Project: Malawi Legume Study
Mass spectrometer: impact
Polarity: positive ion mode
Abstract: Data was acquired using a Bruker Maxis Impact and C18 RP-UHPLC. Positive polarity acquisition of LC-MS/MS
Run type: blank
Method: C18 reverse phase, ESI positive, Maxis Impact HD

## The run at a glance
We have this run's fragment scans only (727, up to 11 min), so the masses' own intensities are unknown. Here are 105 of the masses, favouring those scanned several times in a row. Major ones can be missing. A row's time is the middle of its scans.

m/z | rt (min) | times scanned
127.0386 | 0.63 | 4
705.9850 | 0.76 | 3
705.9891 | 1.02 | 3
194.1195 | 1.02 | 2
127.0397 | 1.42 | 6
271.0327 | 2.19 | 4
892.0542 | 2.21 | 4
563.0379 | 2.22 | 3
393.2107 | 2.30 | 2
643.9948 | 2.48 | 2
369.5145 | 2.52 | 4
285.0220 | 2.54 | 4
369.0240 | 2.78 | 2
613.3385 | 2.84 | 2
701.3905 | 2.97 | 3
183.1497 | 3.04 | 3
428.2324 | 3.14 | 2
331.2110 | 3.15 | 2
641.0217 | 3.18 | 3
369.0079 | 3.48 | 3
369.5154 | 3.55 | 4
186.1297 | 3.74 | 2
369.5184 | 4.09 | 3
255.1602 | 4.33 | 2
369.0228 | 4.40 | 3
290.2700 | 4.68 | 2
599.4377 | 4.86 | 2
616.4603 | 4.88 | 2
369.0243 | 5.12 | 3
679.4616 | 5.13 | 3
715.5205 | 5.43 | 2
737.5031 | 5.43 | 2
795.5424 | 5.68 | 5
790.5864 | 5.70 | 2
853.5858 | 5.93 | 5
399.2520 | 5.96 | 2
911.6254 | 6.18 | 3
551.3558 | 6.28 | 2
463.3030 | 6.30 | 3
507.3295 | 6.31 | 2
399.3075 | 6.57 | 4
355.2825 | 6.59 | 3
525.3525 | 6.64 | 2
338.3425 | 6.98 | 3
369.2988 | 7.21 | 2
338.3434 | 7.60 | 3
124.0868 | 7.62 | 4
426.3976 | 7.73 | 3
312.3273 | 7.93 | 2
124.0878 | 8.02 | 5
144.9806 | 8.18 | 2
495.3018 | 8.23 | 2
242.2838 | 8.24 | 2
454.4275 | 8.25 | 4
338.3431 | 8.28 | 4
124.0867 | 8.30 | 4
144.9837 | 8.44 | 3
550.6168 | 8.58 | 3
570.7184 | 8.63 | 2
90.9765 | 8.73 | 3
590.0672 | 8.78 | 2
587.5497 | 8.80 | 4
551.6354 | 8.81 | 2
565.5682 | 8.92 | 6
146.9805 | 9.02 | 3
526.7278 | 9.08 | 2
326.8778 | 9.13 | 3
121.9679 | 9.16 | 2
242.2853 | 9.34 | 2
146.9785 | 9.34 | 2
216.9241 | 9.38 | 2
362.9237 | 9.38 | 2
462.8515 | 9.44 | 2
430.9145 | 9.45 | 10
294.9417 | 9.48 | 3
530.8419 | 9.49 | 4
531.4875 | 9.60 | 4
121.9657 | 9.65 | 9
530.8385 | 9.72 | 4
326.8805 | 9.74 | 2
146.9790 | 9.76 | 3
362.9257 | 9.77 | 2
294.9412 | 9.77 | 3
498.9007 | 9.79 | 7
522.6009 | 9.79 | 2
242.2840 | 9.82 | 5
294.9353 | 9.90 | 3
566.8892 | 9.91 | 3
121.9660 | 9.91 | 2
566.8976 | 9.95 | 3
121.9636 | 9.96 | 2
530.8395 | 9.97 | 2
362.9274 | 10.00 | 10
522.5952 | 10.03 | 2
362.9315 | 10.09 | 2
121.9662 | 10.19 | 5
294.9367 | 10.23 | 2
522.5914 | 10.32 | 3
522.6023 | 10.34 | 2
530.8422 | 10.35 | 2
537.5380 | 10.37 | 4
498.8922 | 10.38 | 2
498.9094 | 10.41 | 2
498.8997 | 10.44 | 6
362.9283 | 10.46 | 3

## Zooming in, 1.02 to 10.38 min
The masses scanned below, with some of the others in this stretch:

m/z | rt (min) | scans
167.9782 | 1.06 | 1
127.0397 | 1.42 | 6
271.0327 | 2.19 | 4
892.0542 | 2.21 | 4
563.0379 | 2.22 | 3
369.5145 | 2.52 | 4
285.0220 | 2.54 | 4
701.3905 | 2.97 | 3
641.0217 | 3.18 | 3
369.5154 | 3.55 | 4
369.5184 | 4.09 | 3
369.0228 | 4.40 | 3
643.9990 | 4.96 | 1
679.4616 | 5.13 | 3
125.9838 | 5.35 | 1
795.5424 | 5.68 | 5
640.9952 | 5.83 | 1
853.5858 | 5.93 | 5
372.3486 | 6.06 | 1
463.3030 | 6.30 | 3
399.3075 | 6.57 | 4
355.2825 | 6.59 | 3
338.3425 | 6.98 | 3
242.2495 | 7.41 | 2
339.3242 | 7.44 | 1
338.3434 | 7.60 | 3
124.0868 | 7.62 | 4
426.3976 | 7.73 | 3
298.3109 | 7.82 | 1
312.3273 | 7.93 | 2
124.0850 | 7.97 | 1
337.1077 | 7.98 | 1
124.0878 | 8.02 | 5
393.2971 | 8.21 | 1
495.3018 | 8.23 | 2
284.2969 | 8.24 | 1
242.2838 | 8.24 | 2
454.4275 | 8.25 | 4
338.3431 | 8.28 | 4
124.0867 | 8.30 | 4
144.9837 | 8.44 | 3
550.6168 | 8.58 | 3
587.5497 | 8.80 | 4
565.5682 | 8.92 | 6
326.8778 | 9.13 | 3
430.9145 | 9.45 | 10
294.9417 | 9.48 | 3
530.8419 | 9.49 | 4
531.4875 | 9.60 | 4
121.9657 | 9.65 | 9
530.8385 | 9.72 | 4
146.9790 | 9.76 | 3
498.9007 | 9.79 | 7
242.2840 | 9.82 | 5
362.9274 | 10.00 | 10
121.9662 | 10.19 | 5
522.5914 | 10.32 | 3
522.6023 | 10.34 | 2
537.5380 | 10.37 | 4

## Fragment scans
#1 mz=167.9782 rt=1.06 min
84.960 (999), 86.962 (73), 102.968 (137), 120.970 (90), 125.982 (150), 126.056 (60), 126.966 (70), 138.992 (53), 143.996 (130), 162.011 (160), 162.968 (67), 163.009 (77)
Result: Reads as inorganic or metal-containing ion.

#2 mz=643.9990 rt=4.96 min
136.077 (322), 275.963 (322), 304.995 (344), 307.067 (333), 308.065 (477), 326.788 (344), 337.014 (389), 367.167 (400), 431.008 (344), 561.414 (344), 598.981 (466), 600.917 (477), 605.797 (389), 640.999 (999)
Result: Losses from the precursor: CH3NO to 598.981. No formula scored well. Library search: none.

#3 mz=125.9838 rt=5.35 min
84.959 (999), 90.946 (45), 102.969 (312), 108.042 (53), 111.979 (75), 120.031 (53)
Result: Likely calcium adduct ion: CaC3H4NO2+.

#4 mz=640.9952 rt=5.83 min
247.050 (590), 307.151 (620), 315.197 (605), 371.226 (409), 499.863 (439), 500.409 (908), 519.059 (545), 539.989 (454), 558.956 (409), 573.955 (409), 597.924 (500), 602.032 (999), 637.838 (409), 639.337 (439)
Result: No formula scored well. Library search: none.

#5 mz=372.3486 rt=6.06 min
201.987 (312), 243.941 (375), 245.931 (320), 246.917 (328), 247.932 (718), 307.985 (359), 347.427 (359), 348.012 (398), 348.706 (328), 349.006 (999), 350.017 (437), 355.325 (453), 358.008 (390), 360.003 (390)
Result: Tentative composition C22H46NO3+. Some main peaks are unassigned, so the spectrum may be mixed.

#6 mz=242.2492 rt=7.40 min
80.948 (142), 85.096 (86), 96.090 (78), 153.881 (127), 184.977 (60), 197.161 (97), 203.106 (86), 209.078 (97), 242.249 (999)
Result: Tentative composition C15H32NO+. A better scan would help confirm this.

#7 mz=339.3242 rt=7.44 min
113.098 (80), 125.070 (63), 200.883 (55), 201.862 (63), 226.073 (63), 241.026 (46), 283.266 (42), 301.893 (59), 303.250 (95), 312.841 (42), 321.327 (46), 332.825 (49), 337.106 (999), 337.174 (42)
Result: Composition C22H43O2+; not identified further. A better scan would help confirm this. Some main peaks are unassigned, so the spectrum may be mixed.

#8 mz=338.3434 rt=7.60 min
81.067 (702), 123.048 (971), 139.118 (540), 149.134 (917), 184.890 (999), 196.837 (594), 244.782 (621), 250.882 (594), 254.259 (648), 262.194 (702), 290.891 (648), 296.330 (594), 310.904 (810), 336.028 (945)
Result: Composition C22H44NO+; not identified further. A better scan would help confirm this.

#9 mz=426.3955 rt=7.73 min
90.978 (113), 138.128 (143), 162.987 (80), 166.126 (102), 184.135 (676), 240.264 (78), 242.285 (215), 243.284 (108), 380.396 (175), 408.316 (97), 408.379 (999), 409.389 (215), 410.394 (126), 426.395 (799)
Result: Composition C26H52NO3+; not identified further. A better scan would help confirm this.

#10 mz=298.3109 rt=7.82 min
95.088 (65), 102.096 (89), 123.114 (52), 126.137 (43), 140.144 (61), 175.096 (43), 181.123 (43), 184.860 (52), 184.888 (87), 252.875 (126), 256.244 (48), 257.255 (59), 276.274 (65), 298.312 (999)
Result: Tentative composition C19H40NO+.

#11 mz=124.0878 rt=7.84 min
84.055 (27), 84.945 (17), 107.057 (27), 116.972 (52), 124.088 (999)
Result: Tentative composition C6H10N3+. A better scan would help confirm this.

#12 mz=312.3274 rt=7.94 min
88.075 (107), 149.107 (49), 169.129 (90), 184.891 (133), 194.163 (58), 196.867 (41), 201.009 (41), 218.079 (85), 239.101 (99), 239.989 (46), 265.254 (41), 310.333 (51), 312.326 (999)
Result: Composition C20H42NO+; not identified further. A better scan would help confirm this.

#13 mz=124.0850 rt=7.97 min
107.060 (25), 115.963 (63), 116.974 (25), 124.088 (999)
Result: Ion C6H10N3+, likely [M+H]+ of C6H9N3; structure open.

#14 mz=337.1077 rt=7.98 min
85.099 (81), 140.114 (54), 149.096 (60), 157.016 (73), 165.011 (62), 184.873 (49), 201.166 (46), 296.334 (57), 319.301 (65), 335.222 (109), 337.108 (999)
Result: Tentative composition C18H18NaO5+. A better scan would help confirm this.

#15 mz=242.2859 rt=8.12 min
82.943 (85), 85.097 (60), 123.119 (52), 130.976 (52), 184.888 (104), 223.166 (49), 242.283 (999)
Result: Composition C16H36N+; not identified further. A better scan would help confirm this.

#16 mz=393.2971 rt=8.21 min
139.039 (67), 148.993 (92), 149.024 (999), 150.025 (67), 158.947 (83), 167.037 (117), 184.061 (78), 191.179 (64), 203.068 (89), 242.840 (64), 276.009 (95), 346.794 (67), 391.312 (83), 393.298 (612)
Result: Tentative composition C24H41O4+. A better scan would help confirm this.
Peak formulas, by exact mass:
- 393.298 = C24H41O4+ precursor
- 191.179 = C14H23+
- 149.024 = C8H5O3+
- 139.039 = C7H7O3+

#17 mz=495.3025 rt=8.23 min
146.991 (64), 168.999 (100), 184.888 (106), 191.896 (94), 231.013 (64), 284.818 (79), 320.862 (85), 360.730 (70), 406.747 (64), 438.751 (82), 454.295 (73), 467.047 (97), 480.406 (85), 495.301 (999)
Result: Composition C29H45NaO3P+; not identified further. This ion alone may not settle the call.

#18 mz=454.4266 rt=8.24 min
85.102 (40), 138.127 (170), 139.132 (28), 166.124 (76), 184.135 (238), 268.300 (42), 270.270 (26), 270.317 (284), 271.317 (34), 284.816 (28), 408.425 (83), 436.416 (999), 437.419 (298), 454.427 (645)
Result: Composition C28H56NO3+; not identified further. A better scan would help confirm this.
Possible structures for C28H55NO3 [M+H]+ (probability):
- 10-(octadecylamino)-10-oxodecanoic acid, CCCCCCCCCCCCCCCCCCNC(=O)CCCCCCCCC(=O)O: 29%
- something else: 71%
Peak formulas, by exact mass:
- 454.427 = C28H56NO3+ precursor
- 436.416 = C28H54NO2+ loss of H2O
- 270.317 = C18H40N+ loss of C10H16O3
- 268.300 = C18H38N+ loss of C10H18O3
- 138.127 = C9H16N+
- 85.102 = C6H13+

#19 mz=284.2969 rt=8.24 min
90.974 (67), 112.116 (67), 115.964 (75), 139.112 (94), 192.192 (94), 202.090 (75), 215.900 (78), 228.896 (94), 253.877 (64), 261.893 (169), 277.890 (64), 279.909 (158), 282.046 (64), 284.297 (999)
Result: Tentative composition C18H38NO+. A better scan would help confirm this.

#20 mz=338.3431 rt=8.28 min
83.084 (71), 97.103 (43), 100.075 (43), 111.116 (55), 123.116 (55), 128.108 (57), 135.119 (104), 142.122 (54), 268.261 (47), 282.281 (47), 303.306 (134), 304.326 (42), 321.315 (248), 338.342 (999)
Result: Tentatively the lipid FA 22:1 amide (C22H43NO, [M+H]+).
Peak formulas, by exact mass:
- 338.342 = C22H44NO+ precursor
- 321.315 = C22H41O+ loss of NH3
- 303.306 = C22H39+ loss of H2O + NH3
- 282.281 = C18H36NO+ loss of C4H8
- 142.122 = C8H16NO+ loss of C14H28
- 128.108 = C7H14NO+
- 123.116 = C9H15+
- 111.116 = C8H15+
- 100.075 = C5H10NO+
- 83.084 = C6H11+

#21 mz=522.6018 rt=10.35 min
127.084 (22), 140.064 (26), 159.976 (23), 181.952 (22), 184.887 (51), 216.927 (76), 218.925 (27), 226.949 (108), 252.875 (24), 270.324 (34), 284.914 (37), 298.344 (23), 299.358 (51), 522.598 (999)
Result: Tentative composition C36H76N+. A better scan would help confirm this.

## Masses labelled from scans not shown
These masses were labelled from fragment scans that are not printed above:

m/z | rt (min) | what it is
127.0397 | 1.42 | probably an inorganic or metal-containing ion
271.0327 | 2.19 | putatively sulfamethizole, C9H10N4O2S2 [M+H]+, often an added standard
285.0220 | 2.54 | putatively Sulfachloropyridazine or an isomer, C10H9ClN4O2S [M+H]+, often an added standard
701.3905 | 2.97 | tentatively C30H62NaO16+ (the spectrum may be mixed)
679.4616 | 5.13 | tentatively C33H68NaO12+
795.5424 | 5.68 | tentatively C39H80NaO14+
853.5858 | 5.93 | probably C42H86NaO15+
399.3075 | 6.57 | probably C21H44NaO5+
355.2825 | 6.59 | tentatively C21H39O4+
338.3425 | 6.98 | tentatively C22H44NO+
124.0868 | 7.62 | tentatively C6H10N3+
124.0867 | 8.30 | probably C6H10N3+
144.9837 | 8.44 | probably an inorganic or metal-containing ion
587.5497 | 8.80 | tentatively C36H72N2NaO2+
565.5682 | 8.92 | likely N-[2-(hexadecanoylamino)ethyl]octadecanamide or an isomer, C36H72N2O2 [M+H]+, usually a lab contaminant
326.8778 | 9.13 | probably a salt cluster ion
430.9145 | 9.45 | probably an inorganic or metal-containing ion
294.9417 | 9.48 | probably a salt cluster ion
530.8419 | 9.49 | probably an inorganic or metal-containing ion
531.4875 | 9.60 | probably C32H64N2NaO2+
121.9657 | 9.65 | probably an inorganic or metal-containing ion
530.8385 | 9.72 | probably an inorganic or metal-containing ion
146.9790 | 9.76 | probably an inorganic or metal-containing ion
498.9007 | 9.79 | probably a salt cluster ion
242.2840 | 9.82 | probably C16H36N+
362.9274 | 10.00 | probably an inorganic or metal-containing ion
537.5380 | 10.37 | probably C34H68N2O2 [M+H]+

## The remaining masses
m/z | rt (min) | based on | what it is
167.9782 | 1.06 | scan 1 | probably an inorganic or metal-containing ion
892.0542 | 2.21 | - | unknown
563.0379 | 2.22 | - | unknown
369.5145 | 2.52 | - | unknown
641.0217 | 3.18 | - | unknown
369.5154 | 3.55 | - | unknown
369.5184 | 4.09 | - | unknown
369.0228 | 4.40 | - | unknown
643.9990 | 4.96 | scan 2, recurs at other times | unknown (perhaps background, or a peak's tail)
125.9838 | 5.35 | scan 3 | probably a calcium adduct ion
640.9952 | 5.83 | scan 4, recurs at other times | unknown (perhaps background, or a peak's tail)
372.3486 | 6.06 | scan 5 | tentatively C22H46NO3+ (the spectrum may be mixed)
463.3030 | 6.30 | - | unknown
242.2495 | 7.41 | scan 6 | tentatively C15H32NO+
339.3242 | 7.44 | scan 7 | probably C22H43O2+ (the spectrum may be mixed)
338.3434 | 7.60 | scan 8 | probably C22H44NO+
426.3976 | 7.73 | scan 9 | probably C26H52NO3+
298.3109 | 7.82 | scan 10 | tentatively C19H40NO+
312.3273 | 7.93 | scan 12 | probably C20H42NO+
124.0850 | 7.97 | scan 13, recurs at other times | probably C6H9N3 [M+H]+ (perhaps background, or a peak's tail)
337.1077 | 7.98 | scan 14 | tentatively C18H18NaO5+
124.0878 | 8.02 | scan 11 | tentatively C6H10N3+
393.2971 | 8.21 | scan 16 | tentatively C24H41O4+
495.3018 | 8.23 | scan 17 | probably C29H45NaO3P+
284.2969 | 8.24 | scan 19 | tentatively C18H38NO+
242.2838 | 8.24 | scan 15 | probably C16H36N+
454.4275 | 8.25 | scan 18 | probably C28H56NO3+
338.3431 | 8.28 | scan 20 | tentatively FA 22:1 amide, C22H43NO [M+H]+, usually a lab contaminant
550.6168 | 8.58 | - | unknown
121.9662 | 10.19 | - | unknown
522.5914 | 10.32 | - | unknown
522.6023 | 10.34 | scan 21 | tentatively C36H76N+